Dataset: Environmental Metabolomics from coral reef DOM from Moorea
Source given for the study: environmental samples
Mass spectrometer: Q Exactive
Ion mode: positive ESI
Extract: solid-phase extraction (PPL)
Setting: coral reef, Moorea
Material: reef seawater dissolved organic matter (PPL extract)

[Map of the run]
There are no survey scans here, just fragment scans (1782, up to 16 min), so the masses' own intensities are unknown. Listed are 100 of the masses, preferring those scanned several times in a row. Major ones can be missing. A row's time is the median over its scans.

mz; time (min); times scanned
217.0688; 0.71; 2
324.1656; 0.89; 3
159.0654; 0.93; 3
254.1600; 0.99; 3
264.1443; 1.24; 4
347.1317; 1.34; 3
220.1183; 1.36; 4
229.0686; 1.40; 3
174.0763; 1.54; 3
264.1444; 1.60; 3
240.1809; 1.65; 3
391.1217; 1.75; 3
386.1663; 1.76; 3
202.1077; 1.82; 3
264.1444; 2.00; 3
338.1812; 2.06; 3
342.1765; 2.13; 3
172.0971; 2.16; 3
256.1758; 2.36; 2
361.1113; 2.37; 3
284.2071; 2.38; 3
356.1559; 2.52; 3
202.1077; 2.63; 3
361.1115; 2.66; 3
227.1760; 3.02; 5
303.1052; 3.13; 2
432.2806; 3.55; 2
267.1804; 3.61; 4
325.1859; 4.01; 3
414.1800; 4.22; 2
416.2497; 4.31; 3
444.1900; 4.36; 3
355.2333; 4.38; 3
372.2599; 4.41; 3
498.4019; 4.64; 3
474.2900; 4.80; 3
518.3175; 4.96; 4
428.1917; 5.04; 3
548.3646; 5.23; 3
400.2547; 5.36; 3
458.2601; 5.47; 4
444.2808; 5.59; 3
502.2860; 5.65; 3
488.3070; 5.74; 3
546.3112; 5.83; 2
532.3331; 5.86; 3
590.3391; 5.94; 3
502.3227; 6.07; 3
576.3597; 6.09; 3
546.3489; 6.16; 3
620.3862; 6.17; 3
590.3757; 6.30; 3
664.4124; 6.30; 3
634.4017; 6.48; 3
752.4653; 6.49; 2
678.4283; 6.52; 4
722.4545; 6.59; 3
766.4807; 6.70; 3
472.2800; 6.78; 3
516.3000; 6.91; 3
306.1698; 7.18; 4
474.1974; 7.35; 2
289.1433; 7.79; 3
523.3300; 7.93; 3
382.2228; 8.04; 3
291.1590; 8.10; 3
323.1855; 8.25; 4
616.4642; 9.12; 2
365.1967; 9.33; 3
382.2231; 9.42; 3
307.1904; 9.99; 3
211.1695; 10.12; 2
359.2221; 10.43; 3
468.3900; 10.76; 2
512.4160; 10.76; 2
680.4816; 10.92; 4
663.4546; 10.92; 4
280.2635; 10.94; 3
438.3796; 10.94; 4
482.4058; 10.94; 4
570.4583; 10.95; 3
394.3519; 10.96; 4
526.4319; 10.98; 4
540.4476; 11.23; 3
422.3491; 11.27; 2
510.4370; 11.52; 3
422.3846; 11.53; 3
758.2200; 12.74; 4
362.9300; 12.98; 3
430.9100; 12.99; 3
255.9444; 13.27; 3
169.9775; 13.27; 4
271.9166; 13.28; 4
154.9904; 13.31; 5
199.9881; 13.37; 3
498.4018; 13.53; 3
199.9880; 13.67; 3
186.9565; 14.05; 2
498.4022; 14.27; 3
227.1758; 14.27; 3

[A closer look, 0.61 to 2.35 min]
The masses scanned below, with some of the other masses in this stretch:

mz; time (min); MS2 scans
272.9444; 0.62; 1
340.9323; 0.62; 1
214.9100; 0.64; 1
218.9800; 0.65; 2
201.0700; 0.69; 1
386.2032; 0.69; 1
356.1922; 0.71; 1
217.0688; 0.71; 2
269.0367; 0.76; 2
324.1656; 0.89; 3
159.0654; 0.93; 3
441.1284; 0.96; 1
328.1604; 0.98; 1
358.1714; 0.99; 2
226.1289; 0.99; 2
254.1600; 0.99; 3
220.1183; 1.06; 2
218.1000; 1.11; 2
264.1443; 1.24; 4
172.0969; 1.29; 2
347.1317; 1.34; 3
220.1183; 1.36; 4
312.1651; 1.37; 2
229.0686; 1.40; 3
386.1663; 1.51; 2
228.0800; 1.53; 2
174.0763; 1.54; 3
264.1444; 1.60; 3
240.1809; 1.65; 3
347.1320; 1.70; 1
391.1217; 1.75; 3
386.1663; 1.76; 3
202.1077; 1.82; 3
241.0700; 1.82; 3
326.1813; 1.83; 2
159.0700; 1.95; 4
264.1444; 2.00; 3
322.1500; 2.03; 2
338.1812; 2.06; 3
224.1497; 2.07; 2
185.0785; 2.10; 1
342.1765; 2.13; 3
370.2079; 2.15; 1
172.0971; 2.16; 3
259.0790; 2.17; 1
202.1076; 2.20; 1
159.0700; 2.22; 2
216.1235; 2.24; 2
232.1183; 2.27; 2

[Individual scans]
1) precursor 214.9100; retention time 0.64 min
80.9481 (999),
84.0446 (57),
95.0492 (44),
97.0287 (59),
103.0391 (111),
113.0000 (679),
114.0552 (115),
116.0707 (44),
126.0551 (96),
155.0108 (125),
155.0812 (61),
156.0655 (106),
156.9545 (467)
No annotation.

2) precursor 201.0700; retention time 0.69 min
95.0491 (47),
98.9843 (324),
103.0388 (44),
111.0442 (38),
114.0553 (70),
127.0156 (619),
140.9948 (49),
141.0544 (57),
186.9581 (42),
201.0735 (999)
By mass alone: 114.0553 C5H8NO2+, 111.0442 C6H7O2+, 95.0491 C6H7O+.

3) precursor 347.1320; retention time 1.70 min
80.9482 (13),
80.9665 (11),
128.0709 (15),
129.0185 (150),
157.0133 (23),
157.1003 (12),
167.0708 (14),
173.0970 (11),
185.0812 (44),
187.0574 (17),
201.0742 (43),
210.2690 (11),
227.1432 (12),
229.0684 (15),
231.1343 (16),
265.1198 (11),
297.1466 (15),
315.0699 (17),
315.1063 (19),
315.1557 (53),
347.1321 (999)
Tentative composition C13H24NaO9+. Estimated probability 0.81.
Annotated peaks: 347.1321: precursor | 315.1063: C12H20NaO8+ (CH4O lost) | 229.0684: C8H14NaO6+ (C5H10O3 lost) | 201.0742: C7H14NaO5+ (C6H10O4 lost) | 187.0574: C6H12NaO5+ (C7H12O4 lost) | 185.0812: C9H13O4+ | 173.0970: C12H13O+ | 167.0708: C9H11O3+ | 157.0133: C6H5O5+ | 129.0185: C5H5O4+

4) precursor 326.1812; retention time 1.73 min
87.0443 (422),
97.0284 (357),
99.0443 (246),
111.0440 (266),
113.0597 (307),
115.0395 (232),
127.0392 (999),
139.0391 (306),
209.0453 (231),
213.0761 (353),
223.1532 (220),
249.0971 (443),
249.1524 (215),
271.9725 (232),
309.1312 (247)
By mass alone: 115.0395 C5H7O3+, 113.0597 C6H9O2+, 111.0440 C6H7O2+, 99.0443 C5H7O2+, 97.0284 C5H5O2+, 87.0443 C4H7O2+.

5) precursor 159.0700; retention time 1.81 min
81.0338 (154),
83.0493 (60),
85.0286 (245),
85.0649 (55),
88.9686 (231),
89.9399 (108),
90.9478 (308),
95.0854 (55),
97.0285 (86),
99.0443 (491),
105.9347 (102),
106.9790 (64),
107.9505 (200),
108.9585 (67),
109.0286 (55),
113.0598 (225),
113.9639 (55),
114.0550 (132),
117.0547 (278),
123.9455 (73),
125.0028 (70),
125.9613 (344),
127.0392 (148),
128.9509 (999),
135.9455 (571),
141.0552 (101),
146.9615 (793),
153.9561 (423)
Likely inorganic or metal-containing ion. A better scan would help confirm this. Estimated probability 0.78.

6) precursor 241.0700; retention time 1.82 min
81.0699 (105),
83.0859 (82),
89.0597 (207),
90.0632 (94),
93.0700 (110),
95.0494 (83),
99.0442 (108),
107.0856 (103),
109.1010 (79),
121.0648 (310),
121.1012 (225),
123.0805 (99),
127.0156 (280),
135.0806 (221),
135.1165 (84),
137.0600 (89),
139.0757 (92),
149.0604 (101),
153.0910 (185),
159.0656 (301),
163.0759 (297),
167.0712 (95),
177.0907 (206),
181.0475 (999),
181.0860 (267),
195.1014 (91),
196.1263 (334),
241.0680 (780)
By mass alone: 159.0656 C7H11O4+, 139.0757 C8H11O2+, 137.0600 C8H9O2+, 135.0806 C9H11O+, 123.0805 C8H11O+, 121.0648 C8H9O+, 107.0856 C8H11+, 99.0442 C5H7O2+, 95.0494 C6H7O+, 93.0700 C7H9+, 89.0597 C4H9O2+, 83.0859 C6H11+, 81.0699 C6H9+. Possible markers: 89.0597 (polyethylene glycol unit).

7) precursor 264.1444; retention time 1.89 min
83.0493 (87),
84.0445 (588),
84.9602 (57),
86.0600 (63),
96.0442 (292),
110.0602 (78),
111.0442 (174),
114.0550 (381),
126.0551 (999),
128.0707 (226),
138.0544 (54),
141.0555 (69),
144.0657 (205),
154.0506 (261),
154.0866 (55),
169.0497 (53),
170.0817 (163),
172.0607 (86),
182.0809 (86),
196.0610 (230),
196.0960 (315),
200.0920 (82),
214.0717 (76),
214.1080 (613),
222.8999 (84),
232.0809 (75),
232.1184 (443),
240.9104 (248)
C11H22NO6+; most likely C11H21NO6 as [M+H]+. No structure assigned. Estimated probability 0.83.
Annotated peaks: 232.1184: C10H18NO5+ (CH4O lost) | 214.1080: C10H16NO4+ | 200.0920: C9H14NO4+ | 182.0809: C9H12NO3+ | 170.0817: C8H12NO3+ | 169.0497: C8H9O4+ | 154.0866: C8H12NO2+ | 144.0657: C6H10NO3+ (C5H12O3 lost) | 141.0555: C7H9O3+ | 138.0544: C7H8NO2+ | 128.0707: C6H10NO2+ (C5H12O4 lost) | 126.0551: C6H8NO2+ | 114.0550: C5H8NO2+ (C6H14O4 lost) | 111.0442: C6H7O2+ | 110.0602: C6H8NO+ | 96.0442: C5H6NO+ | 86.0600: C4H8NO+ (C7H14O5 lost) | 84.0445: C4H6NO+ (C7H16O5 lost) | 83.0493: C5H7O+ (C6H15NO5 lost)

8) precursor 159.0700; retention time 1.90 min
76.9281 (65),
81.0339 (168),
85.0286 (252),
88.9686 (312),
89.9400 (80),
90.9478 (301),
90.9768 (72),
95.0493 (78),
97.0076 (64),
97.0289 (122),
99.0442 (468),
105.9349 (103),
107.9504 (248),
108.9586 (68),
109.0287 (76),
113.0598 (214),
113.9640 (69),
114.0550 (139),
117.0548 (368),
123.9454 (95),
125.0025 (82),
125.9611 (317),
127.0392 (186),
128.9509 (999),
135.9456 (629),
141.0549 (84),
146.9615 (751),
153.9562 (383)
Likely inorganic or metal-containing ion. A better scan would help confirm this. Estimated probability 0.78.

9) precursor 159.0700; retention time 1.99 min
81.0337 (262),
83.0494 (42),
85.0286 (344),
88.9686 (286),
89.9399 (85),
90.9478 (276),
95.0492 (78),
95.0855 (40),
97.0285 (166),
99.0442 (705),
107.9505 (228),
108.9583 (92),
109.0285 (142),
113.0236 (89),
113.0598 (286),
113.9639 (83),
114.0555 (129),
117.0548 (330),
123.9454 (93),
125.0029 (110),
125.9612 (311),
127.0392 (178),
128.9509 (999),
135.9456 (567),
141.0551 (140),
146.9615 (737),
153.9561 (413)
Likely inorganic or metal-containing ion. A better scan would help confirm this. Estimated probability 0.78.

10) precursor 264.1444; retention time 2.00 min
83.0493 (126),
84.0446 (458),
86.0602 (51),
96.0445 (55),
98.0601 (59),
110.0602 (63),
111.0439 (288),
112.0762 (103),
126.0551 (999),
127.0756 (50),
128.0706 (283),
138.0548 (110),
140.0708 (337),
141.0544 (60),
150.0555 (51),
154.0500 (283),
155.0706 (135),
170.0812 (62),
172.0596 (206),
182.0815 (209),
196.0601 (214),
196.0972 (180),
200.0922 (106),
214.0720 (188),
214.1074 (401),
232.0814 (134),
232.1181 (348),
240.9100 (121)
C11H22NO6+; most likely C11H21NO6 as [M+H]+. No structure assigned. Estimated probability 0.84.
Annotated peaks: 232.1181: C10H18NO5+ (CH4O lost) | 214.1074: C10H16NO4+ | 200.0922: C9H14NO4+ | 196.0972: C10H14NO3+ | 182.0815: C9H12NO3+ | 170.0812: C8H12NO3+ | 155.0706: C8H11O3+ | 150.0555: C8H8NO2+ | 141.0544: C7H9O3+ | 140.0708: C7H10NO2+ | 138.0548: C7H8NO2+ | 128.0706: C6H10NO2+ (C5H12O4 lost) | 127.0756: C7H11O2+ (C4H11NO4 lost) | 126.0551: C6H8NO2+ | 112.0762: C6H10NO+ (C5H12O5 lost) | 111.0439: C6H7O2+ | 110.0602: C6H8NO+ | 98.0601: C5H8NO+ (C6H14O5 lost) | 96.0445: C5H6NO+ | 86.0602: C4H8NO+ (C7H14O5 lost) | 84.0446: C4H6NO+ (C7H16O5 lost) | 83.0493: C5H7O+ (C6H15NO5 lost)

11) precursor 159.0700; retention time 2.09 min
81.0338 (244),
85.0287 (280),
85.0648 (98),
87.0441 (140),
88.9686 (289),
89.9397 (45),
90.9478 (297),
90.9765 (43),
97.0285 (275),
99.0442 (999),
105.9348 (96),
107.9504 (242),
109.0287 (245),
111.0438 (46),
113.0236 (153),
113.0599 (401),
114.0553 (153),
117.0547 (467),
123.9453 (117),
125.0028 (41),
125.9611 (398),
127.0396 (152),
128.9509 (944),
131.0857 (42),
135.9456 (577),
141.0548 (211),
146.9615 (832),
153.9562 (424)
Likely inorganic or metal-containing ion. A better scan would help confirm this. Estimated probability 0.78.

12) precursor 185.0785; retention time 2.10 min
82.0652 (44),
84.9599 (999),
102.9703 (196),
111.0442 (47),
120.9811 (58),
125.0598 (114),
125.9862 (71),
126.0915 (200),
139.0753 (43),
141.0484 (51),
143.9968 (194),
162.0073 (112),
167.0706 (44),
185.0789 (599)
Tentative composition C7H14NaO4+. This spectrum alone may not be enough to confirm it. Much of the strong signal is not assigned to this ion.

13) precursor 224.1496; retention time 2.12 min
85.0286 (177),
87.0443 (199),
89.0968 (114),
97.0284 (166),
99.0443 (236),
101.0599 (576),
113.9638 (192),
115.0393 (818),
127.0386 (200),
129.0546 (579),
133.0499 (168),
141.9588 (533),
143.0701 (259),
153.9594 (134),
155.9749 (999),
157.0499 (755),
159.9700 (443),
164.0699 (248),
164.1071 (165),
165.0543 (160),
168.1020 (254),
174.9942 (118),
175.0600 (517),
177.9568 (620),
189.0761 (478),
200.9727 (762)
Likely inorganic or metal-containing ion. A better scan would help confirm this. Estimated probability 0.78.

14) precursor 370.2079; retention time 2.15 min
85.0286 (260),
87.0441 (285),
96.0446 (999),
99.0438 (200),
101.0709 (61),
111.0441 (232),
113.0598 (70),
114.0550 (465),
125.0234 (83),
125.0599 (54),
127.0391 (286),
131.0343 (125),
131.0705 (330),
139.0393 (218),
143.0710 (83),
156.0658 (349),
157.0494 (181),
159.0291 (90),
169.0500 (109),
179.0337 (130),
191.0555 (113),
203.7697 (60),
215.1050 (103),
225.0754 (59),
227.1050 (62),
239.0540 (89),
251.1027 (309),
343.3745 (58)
Tentative composition C15H32NO9+. This ion alone may not settle the call. Estimated probability 0.73.
Annotated peaks: 191.0555: C7H11O6+ | 179.0337: C9H7O4+ | 169.0500: C8H9O4+ | 159.0291: C6H7O5+ | 157.0494: C7H9O4+ | 156.0658: C7H10NO3+ | 143.0710: C7H11O3+ | 139.0393: C7H7O3+ | 131.0705: C6H11O3+ | 131.0343: C5H7O4+ | 127.0391: C6H7O3+ | 125.0599: C7H9O2+ | 125.0234: C6H5O3+ | 114.0550: C5H8NO2+ | 113.0598: C6H9O2+ | 111.0441: C6H7O2+ | 99.0438: C5H7O2+ | 96.0446: C5H6NO+ | 87.0441: C4H7O2+ | 85.0286: C4H5O2+

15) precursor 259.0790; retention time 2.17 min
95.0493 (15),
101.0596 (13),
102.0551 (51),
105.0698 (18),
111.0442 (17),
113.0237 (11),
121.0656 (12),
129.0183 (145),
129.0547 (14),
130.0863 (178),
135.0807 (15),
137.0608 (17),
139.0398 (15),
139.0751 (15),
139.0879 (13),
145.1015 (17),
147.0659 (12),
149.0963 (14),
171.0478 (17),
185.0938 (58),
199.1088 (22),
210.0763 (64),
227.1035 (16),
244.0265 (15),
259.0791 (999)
Tentative composition C9H16NaO7+. This ion alone may not settle the call.

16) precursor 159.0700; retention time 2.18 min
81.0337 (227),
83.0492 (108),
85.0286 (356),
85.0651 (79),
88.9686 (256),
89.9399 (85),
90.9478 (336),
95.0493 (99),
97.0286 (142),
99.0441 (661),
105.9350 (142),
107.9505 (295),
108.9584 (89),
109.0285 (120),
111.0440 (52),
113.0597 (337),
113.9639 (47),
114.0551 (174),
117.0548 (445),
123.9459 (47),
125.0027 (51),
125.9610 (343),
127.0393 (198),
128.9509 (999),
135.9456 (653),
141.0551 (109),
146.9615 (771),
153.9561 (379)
Likely inorganic or metal-containing ion. A better scan would help confirm this. Estimated probability 0.78.

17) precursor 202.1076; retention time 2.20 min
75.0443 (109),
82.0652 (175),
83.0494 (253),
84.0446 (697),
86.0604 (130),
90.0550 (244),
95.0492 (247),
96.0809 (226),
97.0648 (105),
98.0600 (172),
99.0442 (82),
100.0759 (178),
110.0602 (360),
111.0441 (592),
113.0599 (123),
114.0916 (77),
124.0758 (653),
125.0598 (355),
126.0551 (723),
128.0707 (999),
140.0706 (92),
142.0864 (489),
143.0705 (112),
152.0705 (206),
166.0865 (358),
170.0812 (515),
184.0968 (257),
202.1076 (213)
The ion is C9H16NO4+. Estimated probability 1.00.
Annotated peaks: 202.1076: precursor | 184.0968: C9H14NO3+ (H2O lost) | 170.0812: C8H12NO3+ (CH4O lost) | 166.0865: C9H12NO2+ (2 H2O lost) | 152.0705: C8H10NO2+ | 143.0705: C7H11O3+ (C2H5NO lost) | 142.0864: C7H12NO2+ (C2H4O2 lost) | 140.0706: C7H10NO2+ (C2H6O2 lost) | 128.0707: C6H10NO2+ (C3H6O2 lost) | 126.0551: C6H8NO2+ (C3H8O2 lost) | 125.0598: C7H9O2+ (C2H7NO2 lost) | 124.0758: C7H10NO+ (C2H6O3 lost) | 114.0916: C6H12NO+ (C3H4O3 lost) | 113.0599: C6H9O2+ (C3H7NO2 lost) | 111.0441: C6H7O2+ (C3H9NO2 lost) | 110.0602: C6H8NO+ (C3H8O3 lost) | 100.0759: C5H10NO+ (C4H6O3 lost) | 99.0442: C5H7O2+ (C4H9NO2 lost) | 98.0600: C5H8NO+ (C4H8O3 lost) | 97.0648: C6H9O+ (C3H7NO3 lost) | 96.0809: C6H10N+ (C3H6O4 lost) | 95.0492: C6H7O+ (C3H9NO3 lost) | 90.0550: C3H8NO2+ (C6H8O2 lost) | 86.0604: C4H8NO+ (C5H8O3 lost) | 84.0446: C4H6NO+ (C5H10O3 lost) | 83.0494: C5H7O+ (C4H9NO3 lost) | 82.0652: C5H8N+ (C4H8O4 lost) | 75.0443: C3H7O2+ (C6H9NO2 lost)

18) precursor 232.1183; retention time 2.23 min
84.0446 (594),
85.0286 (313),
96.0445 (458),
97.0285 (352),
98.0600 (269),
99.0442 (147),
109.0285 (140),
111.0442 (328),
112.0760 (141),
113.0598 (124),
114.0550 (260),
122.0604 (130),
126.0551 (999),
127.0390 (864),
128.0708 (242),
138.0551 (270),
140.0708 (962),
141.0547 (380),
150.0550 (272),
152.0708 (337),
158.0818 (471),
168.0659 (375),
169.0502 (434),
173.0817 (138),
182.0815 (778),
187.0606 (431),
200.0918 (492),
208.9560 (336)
Tentative composition C10H18NO5+. Estimated probability 0.82.
Annotated peaks: 200.0918: C9H14NO4+ (CH4O lost) | 187.0606: C8H11O5+ (C2H7N lost) | 182.0815: C9H12NO3+ | 173.0817: C8H13O4+ (C2H5NO lost) | 169.0502: C8H9O4+ | 168.0659: C8H10NO3+ | 158.0818: C7H12NO3+ (C3H6O2 lost) | 152.0708: C8H10NO2+ | 150.0550: C8H8NO2+ | 141.0547: C7H9O3+ (C3H9NO2 lost) | 140.0708: C7H10NO2+ (C3H8O3 lost) | 138.0551: C7H8NO2+ | 128.0708: C6H10NO2+ (C4H8O3 lost) | 127.0390: C6H7O3+ (C4H11NO2 lost) | 126.0551: C6H8NO2+ (C4H10O3 lost) | 122.0604: C7H8NO+ | 114.0550: C5H8NO2+ (C5H10O3 lost) | 113.0598: C6H9O2+ (C4H9NO3 lost) | 112.0760: C6H10NO+ (C4H8O4 lost) | 111.0442: C6H7O2+ (C4H11NO3 lost) | 109.0285: C6H5O2+ | 99.0442: C5H7O2+ (C5H11NO3 lost) | 98.0600: C5H8NO+ (C5H10O4 lost) | 97.0285: C5H5O2+ (C5H13NO3 lost) | 96.0445: C5H6NO+ (C5H12O4 lost) | 85.0286: C4H5O2+ (C6H13NO3 lost) | 84.0446: C4H6NO+ (C6H12O4 lost)

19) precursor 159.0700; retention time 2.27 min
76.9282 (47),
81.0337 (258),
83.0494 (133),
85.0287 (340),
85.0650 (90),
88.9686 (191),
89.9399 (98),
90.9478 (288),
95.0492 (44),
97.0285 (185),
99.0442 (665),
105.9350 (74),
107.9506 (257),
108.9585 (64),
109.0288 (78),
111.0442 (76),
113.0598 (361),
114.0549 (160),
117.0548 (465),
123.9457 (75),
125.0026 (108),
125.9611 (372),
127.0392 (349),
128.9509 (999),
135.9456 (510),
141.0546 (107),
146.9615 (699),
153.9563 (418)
Likely inorganic or metal-containing ion. A better scan would help confirm this. Estimated probability 0.78.

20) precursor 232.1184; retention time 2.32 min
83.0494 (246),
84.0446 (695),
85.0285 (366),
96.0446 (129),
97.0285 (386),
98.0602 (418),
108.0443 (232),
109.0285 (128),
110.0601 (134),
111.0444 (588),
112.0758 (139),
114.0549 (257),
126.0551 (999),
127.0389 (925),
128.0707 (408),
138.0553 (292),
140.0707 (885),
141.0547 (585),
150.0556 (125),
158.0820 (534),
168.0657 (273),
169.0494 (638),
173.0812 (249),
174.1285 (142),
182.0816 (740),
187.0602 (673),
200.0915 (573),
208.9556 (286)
Tentative composition C10H18NO5+. Estimated probability 0.82.
Annotated peaks: 200.0915: C9H14NO4+ (CH4O lost) | 187.0602: C8H11O5+ (C2H7N lost) | 182.0816: C9H12NO3+ | 173.0812: C8H13O4+ (C2H5NO lost) | 169.0494: C8H9O4+ | 168.0657: C8H10NO3+ | 158.0820: C7H12NO3+ (C3H6O2 lost) | 150.0556: C8H8NO2+ | 141.0547: C7H9O3+ (C3H9NO2 lost) | 140.0707: C7H10NO2+ (C3H8O3 lost) | 138.0553: C7H8NO2+ | 128.0707: C6H10NO2+ (C4H8O3 lost) | 127.0389: C6H7O3+ (C4H11NO2 lost) | 126.0551: C6H8NO2+ (C4H10O3 lost) | 114.0549: C5H8NO2+ (C5H10O3 lost) | 112.0758: C6H10NO+ (C4H8O4 lost) | 111.0444: C6H7O2+ (C4H11NO3 lost) | 110.0601: C6H8NO+ (C4H10O4 lost) | 109.0285: C6H5O2+ | 108.0443: C6H6NO+ | 98.0602: C5H8NO+ (C5H10O4 lost) | 97.0285: C5H5O2+ (C5H13NO3 lost) | 96.0446: C5H6NO+ (C5H12O4 lost) | 85.0285: C4H5O2+ (C6H13NO3 lost) | 84.0446: C4H6NO+ (C6H12O4 lost) | 83.0494: C5H7O+ (C5H11NO4 lost)

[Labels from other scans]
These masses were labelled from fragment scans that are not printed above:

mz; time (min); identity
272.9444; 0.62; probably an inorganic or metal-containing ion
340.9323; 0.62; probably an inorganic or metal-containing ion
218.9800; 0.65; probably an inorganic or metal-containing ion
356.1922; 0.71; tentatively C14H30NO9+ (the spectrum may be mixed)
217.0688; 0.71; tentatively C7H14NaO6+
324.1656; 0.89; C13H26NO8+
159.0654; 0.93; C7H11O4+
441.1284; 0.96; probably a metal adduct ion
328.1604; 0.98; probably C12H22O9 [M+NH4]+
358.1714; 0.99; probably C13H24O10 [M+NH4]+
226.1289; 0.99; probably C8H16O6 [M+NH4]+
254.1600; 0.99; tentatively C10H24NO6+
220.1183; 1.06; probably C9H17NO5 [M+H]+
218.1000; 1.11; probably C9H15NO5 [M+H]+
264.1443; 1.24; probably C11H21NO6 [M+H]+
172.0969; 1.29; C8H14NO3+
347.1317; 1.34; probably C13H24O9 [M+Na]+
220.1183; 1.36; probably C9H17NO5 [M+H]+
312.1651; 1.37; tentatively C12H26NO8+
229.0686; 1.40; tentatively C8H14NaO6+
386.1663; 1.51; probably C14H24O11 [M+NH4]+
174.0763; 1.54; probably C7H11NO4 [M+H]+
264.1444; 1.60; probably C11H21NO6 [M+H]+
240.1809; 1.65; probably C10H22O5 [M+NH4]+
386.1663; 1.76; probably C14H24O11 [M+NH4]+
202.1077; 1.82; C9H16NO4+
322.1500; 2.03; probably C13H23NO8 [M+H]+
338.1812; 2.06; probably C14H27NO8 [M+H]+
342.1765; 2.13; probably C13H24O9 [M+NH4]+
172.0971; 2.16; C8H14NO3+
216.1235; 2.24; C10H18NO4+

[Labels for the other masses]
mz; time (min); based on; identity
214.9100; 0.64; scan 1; no label
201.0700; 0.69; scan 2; no label
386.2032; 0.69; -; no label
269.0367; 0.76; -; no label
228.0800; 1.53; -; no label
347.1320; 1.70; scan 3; tentatively C13H24NaO9+
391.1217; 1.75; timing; probably [M+Na]+ of the molecule that gives 386.1663 (C14H24O11)
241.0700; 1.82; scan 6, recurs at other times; no label (perhaps background, or a peak's tail)
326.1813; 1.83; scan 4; no label
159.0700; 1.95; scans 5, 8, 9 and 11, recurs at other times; probably an inorganic or metal-containing ion (perhaps background, or a peak's tail)
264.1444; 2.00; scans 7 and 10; probably C11H21NO6 [M+H]+
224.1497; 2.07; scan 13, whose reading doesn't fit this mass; no label
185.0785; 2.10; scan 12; tentatively C7H14NaO4+ (the spectrum may be mixed)
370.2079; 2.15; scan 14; tentatively C15H32NO9+
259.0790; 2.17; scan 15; tentatively C9H16NaO7+
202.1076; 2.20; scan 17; C9H16NO4+
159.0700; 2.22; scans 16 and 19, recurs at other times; probably an inorganic or metal-containing ion (perhaps background, or a peak's tail)
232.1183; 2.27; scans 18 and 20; tentatively C10H18NO5+

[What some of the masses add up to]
- At 1.76 min, 2 masses probably come from one molecule, C14H24O11: 386.1663 [M+NH4]+ and 391.1217 [M+Na]+.